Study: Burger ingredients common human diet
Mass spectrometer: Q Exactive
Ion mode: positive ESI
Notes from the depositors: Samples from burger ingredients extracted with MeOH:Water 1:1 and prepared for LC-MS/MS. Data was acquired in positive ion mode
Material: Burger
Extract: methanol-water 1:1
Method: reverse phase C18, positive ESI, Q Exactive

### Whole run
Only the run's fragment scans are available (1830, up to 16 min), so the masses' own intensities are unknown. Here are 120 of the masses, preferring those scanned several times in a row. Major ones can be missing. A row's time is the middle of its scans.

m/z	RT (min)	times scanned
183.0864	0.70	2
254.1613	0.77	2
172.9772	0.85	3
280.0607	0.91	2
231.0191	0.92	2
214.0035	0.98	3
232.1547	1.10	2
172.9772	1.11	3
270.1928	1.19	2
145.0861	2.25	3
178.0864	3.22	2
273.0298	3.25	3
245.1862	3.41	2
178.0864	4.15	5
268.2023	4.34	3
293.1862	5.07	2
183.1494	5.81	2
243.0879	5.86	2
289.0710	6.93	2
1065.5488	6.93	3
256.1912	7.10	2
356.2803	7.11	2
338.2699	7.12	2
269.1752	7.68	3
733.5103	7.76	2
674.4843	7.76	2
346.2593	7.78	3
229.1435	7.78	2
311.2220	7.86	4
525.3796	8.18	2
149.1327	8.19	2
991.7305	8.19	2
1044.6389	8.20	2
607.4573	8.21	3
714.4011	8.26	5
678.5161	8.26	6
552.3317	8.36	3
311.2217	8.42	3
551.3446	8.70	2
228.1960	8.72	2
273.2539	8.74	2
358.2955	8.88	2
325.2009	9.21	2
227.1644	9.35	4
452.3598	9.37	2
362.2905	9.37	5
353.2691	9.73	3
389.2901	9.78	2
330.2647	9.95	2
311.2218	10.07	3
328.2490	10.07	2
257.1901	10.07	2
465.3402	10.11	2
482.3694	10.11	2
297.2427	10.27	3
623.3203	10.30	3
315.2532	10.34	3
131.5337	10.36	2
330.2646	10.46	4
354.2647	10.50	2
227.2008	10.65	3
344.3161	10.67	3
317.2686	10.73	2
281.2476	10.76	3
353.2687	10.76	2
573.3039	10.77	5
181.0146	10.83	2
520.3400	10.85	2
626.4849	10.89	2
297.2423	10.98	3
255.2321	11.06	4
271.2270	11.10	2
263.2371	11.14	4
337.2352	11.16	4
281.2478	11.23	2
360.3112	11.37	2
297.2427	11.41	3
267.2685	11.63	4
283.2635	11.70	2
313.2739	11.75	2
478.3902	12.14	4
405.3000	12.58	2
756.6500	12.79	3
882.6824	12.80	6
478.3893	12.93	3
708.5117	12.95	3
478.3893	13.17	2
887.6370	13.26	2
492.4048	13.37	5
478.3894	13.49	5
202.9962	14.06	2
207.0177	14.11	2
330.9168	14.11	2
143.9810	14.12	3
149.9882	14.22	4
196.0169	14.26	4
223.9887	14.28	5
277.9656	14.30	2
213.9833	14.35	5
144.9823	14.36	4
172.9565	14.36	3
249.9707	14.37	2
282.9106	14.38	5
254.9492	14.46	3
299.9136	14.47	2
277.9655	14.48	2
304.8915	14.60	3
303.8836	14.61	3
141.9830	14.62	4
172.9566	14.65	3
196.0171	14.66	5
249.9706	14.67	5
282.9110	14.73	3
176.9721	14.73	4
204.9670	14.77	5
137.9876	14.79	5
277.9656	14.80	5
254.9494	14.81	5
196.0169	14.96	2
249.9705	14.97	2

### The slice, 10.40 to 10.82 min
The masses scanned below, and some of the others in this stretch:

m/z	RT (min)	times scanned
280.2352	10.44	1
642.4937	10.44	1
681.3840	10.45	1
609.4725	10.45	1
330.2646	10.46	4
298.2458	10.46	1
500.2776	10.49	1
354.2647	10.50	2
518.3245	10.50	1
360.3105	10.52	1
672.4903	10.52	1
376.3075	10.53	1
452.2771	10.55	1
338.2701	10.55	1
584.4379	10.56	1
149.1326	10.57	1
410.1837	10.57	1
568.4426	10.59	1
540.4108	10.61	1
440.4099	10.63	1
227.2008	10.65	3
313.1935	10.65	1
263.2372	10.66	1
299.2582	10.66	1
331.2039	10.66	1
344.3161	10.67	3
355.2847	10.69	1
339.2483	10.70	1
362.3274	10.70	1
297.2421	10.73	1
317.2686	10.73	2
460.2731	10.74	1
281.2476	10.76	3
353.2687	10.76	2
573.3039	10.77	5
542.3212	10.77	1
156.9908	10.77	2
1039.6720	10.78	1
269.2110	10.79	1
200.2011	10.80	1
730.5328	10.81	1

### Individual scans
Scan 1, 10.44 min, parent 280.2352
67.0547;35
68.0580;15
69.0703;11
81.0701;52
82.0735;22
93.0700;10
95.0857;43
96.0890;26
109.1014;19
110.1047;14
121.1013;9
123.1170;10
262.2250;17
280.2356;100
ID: Composition C18H31O2+; not identified further. The selected precursor is its M+1 isotope peak.

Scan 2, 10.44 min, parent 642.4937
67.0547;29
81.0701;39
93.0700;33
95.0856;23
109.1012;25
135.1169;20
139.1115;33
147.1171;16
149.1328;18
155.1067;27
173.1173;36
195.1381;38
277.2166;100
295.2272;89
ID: Ranked ion formulas (unconfirmed): C36H68NO8+, score 0.77. If C36H68NO8+: assigned ions: 295.2272 C18H31O3+, 277.2166 C18H29O2+, 195.1381 C12H19O2+, 173.1173 C9H17O3+, 155.1067 C9H15O2+, 149.1328 C11H17+, 147.1171 C11H15+, 139.1115 C9H15O+, 135.1169 C10H15+, 109.1012 C8H13+, 95.0856 C7H11+, 93.0700 C7H9+, 81.0701 C6H9+, 67.0547 C5H7+.

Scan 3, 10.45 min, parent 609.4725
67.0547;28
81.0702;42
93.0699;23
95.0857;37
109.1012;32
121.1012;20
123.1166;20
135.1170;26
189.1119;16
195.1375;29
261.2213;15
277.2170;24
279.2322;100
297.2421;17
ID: Formula C36H64O7 ([M+H]+), rings plus double bonds: 5. No structure assigned.
Peak assignments:
- 67.0547: C5H7+
- 81.0702: C6H9+
- 93.0699: C7H9+
- 95.0857: C7H11+
- 109.1012: C8H13+
- 121.1012: C9H13+
- 123.1166: C9H15+
- 135.1170: C10H15+
- 189.1119: C9H17O4+
- 195.1375: C12H19O2+
- 261.2213: C18H29O+
- 277.2170: C18H29O2+
- 279.2322: C18H31O2+
- 297.2421: C18H33O3+

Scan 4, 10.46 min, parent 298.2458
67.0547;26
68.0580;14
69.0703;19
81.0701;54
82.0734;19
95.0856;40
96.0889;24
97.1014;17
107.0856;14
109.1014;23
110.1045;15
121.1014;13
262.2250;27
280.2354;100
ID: Composition C18H33O3+; not identified further. The selected precursor is its M+1 isotope peak.

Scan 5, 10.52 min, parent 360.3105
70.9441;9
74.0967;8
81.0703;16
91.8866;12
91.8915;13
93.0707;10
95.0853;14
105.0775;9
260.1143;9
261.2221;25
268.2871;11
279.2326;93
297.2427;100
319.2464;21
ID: Ion formula probably C20H42NO4+.
Peak assignments:
- 81.0703: C6H9+
- 93.0707: C7H9+
- 95.0853: C7H11+
- 261.2221: C18H29O+
- 279.2326: C18H31O2+
- 297.2427: C18H33O3+

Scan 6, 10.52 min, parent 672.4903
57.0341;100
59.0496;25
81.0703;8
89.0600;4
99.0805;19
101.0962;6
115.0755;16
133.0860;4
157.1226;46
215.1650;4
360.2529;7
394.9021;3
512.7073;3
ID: C33H70NO12+; most likely C33H66O12 as [M+NH4]+. No structure assigned.
Structure candidates for C33H66O12 [M+NH4]+, most likely first:
- CC(O)COC(C)COC(C)COC(C)COC(C)COC(C)COC(C)COC(C)COC(C)COC(C)COCC1CO1 (in silico): 5%
- C=CCOCC(C)OCC(C)OCC(C)OCC(C)OCC(C)OCC(C)OCC(C)OCC(C)OCCOCCOCCO (in silico): 5%
- none of these: 90%
Peak assignments:
- 57.0341: C3H5O+
- 59.0496: C3H7O+
- 81.0703: C6H9+
- 89.0600: C4H9O2+
- 99.0805: C6H11O+
- 101.0962: C6H13O+
- 115.0755: C6H11O2+
- 133.0860: C6H13O3+
- 157.1226: C9H17O2+
- 360.2529: C22H34NO3+

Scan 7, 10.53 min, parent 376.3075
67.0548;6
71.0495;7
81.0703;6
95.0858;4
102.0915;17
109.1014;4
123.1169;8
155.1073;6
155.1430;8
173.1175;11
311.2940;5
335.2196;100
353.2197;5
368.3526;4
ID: Fragments with one fitting formula: 173.1175 C9H17O3+, 155.1430 C10H19O+, 155.1073 C9H15O2+, 123.1169 C9H15+, 102.0915 C5H12NO+, 81.0703 C6H9+, 71.0495 C4H7O+, 67.0548 C5H7+.

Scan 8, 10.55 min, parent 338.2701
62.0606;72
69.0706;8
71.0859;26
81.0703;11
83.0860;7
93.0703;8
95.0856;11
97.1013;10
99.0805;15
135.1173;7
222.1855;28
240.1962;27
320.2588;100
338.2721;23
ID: Likely the lipid NAE 18:3;O (C20H35NO3, [M+H]+).
Peak assignments:
- 62.0606: C2H8NO+
- 69.0706: C5H9+
- 71.0859: C5H11+
- 81.0703: C6H9+
- 83.0860: C6H11+
- 93.0703: C7H9+
- 95.0856: C7H11+
- 97.1013: C7H13+
- 99.0805: C6H11O+
- 135.1173: C10H15+
- 222.1855: C14H24NO+ loss of C6H12O2
- 240.1962: C14H26NO2+ loss of C6H10O
- 320.2588: C20H34NO2+ loss of H2O
- 338.2721: precursor

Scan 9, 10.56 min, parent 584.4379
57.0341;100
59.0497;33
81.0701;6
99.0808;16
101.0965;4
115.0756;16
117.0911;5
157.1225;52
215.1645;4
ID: C29H62NO10+; most likely C29H58O10 as [M+NH4]+. No structure assigned. Likely class: Organooxygen compounds.
Structure candidates for C29H58O10 [M+NH4]+, most likely first:
- C=COC(C)COC(C)COC(C)COC(C)COC(C)COC(C)COC(C)COC(C)COC(C)CO: 14%
- C=COCC(C)OCC(C)OCC(C)OCC(C)OCC(C)OCC(C)OCC(C)OCC(C)OCC(C)O (in silico): 3%
- none of these: 83%
Peak assignments:
- 57.0341: C3H5O+
- 59.0497: C3H7O+
- 81.0701: C6H9+
- 99.0808: C6H11O+
- 101.0965: C6H13O+
- 115.0756: C6H11O2+
- 117.0911: C6H13O2+
- 157.1225: C9H17O2+
- 215.1645: C12H23O3+

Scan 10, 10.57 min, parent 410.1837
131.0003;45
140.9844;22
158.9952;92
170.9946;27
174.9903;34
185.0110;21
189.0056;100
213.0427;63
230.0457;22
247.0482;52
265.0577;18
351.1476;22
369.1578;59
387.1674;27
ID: Likely metal adduct ion.

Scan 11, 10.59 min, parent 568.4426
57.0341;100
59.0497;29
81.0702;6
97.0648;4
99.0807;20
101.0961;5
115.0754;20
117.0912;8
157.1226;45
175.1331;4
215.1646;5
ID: C29H62NO9+; most likely C29H58O9 as [M+NH4]+. No structure assigned. Likely class: Organooxygen compounds.
Peak assignments:
- 57.0341: C3H5O+
- 59.0497: C3H7O+
- 81.0702: C6H9+
- 99.0807: C6H11O+
- 101.0961: C6H13O+
- 115.0754: C6H11O2+
- 117.0912: C6H13O2+
- 157.1226: C9H17O2+
- 215.1646: C12H23O3+

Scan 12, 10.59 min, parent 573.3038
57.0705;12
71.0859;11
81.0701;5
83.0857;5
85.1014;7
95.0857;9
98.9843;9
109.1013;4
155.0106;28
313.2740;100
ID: Likely the lipid LPI 16:0 (C25H49O12P, [M+H]+).
Peak assignments:
- 57.0705: C4H9+
- 71.0859: C5H11+
- 81.0701: C6H9+
- 83.0857: C6H11+
- 85.1014: C6H13+
- 95.0857: C7H11+
- 98.9843: H4O4P+
- 109.1013: C8H13+
- 155.0106: C3H8O5P+
- 313.2740: C19H37O3+

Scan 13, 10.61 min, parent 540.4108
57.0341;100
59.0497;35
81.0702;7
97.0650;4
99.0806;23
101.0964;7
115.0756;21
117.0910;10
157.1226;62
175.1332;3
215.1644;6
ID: C27H58NO9+; most likely C27H54O9 as [M+NH4]+. No structure assigned.
Structure candidates for C27H54O9 [M+NH4]+, most likely first:
- C=CCOCC(C)OCC(C)OCC(C)OCC(C)OCC(C)OCC(C)OCC(C)OCC(C)O (in silico): 19%
- C=CCOC(C)COC(C)COC(C)COC(C)COC(C)COC(C)COC(C)COC(C)CO (in silico): 3%
- none of these: 78%
Peak assignments:
- 57.0341: C3H5O+
- 59.0497: C3H7O+
- 81.0702: C6H9+
- 99.0806: C6H11O+
- 101.0964: C6H13O+
- 115.0756: C6H11O2+
- 117.0910: C6H13O2+
- 157.1226: C9H17O2+
- 215.1644: C12H23O3+

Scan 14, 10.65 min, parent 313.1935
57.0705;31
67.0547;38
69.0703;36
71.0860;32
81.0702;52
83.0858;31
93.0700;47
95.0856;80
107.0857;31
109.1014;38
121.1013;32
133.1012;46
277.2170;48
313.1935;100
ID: Losses from the precursor: HCl to 277.2170. Fragments with one fitting formula: 133.1012 C10H13+, 121.1013 C9H13+, 109.1014 C8H13+, 107.0857 C8H11+, 95.0856 C7H11+, 93.0700 C7H9+, 83.0858 C6H11+, 81.0702 C6H9+, 71.0860 C5H11+, 69.0703 C5H9+, 67.0547 C5H7+, 57.0705 C4H9+.

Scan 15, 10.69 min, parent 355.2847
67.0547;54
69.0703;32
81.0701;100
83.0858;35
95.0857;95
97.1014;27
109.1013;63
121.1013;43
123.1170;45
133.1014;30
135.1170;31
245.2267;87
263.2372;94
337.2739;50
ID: C21H39O4+; most likely C21H38O4 as [M+H]+. No structure assigned.
Peak assignments:
- 67.0547: C5H7+
- 69.0703: C5H9+
- 81.0701: C6H9+
- 83.0858: C6H11+
- 95.0857: C7H11+
- 97.1014: C7H13+
- 109.1013: C8H13+
- 121.1013: C9H13+
- 123.1170: C9H15+
- 133.1014: C10H13+
- 135.1170: C10H15+
- 245.2267: C18H29+
- 263.2372: C18H31O+ loss of C3H8O3
- 337.2739: C21H37O3+ loss of H2O

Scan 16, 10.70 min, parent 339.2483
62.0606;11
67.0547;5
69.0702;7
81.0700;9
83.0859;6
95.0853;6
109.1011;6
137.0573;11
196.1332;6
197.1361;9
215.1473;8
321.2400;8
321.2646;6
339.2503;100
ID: Fragments with one fitting formula: 109.1011 C8H13+, 95.0853 C7H11+, 83.0859 C6H11+, 81.0700 C6H9+, 69.0702 C5H9+, 67.0547 C5H7+, 62.0606 C2H8NO+.

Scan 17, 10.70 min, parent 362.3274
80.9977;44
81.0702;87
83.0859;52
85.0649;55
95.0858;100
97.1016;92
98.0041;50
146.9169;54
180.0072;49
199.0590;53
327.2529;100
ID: Ion formula probably C20H44NO4+. Another ion of the same compound would help confirm this.
Peak assignments:
- 81.0702: C6H9+
- 83.0859: C6H11+
- 85.0649: C5H9O+
- 95.0858: C7H11+
- 97.1016: C7H13+

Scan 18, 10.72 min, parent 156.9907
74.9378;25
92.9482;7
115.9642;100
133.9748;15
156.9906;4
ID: Likely inorganic or metal-containing ion.

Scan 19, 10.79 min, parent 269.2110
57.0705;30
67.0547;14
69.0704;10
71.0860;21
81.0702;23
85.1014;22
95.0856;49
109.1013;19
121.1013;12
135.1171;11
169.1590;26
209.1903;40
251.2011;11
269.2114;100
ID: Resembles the [M+H-H2O]+ spectrum of 8-hydroxy-8-(3-octyloxiran-2-yl)octanoic acid (CCCCCCCCC1OC1C(O)CCCCCCC(=O)O, m/z 297.2424); the precursor differs by -C2H4. Ion formula C16H29O3+. Treat the relationship as a lead only.
Peak assignments:
- 57.0705: C4H9+
- 67.0547: C5H7+
- 69.0704: C5H9+
- 71.0860: C5H11+ loss of C11H18O3
- 81.0702: C6H9+ loss of C10H20O3
- 85.1014: C6H13+ loss of C10H16O3
- 95.0856: C7H11+ loss of C9H18O3
- 109.1013: C8H13+ loss of C8H16O3
- 121.1013: C9H13+ loss of C7H16O3
- 135.1171: C10H15+ loss of C6H14O3
- 251.2011: C16H27O2+ loss of H2O
- 269.2114: precursor

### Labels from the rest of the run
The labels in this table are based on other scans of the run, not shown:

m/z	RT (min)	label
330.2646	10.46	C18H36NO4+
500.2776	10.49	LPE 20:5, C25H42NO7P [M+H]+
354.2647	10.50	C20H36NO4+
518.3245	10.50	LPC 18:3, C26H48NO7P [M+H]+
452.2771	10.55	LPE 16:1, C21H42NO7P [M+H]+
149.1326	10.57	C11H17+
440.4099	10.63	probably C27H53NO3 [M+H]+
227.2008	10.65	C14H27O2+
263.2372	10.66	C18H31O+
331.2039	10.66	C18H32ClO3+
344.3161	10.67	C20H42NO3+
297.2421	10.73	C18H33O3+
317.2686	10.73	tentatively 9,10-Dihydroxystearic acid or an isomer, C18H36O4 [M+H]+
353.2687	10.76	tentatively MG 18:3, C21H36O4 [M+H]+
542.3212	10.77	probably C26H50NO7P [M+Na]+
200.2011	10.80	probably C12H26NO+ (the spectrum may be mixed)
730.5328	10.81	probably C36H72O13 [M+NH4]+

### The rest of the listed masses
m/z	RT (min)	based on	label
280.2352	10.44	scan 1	perhaps an isotope peak of C18H31O2+
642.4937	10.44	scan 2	unassigned
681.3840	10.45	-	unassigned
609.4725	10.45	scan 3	probably C36H64O7 [M+H]+
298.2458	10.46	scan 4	perhaps an isotope peak of C18H33O3+
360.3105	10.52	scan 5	tentatively C20H42NO4+
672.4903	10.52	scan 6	probably C33H66O12 [M+NH4]+
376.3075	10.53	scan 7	unassigned
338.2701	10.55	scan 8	likely NAE 18:3;O, C20H35NO3 [M+H]+
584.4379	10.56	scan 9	probably C29H58O10 [M+NH4]+
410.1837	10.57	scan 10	probably a metal adduct ion
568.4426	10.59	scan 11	probably C29H58O9 [M+NH4]+
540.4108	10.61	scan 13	probably C27H54O9 [M+NH4]+
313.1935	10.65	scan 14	unassigned
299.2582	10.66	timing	probably [M+H-H2O]+ of the molecule that gives 317.2686 (tentatively 9,10-Dihydroxystearic acid or an isomer)
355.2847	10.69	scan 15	probably C21H38O4 [M+H]+
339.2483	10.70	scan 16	unassigned
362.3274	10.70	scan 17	tentatively C20H44NO4+
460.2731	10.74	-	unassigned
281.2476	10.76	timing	probably [M+H-2H2O]+ of the molecule that gives 317.2686 (tentatively 9,10-Dihydroxystearic acid or an isomer)
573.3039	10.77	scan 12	likely LPI 16:0, C25H49O12P [M+H]+
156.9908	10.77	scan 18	probably an inorganic or metal-containing ion
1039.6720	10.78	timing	probably [2M+H]+ of the molecule that gives 542.3212 (C26H50NO7P)
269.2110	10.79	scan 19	C16H29O3+

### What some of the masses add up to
- At 10.73 min, 3 masses probably come from one molecule, tentatively 9,10-Dihydroxystearic acid or an isomer (C18H36O4): 317.2686 [M+H]+, 299.2582 [M+H-H2O]+ and 281.2476 [M+H-2H2O]+.
- At 10.77 min, 2 masses probably come from one molecule, C26H50NO7P: 542.3212 [M+Na]+ and 1039.6720 [2M+H]+.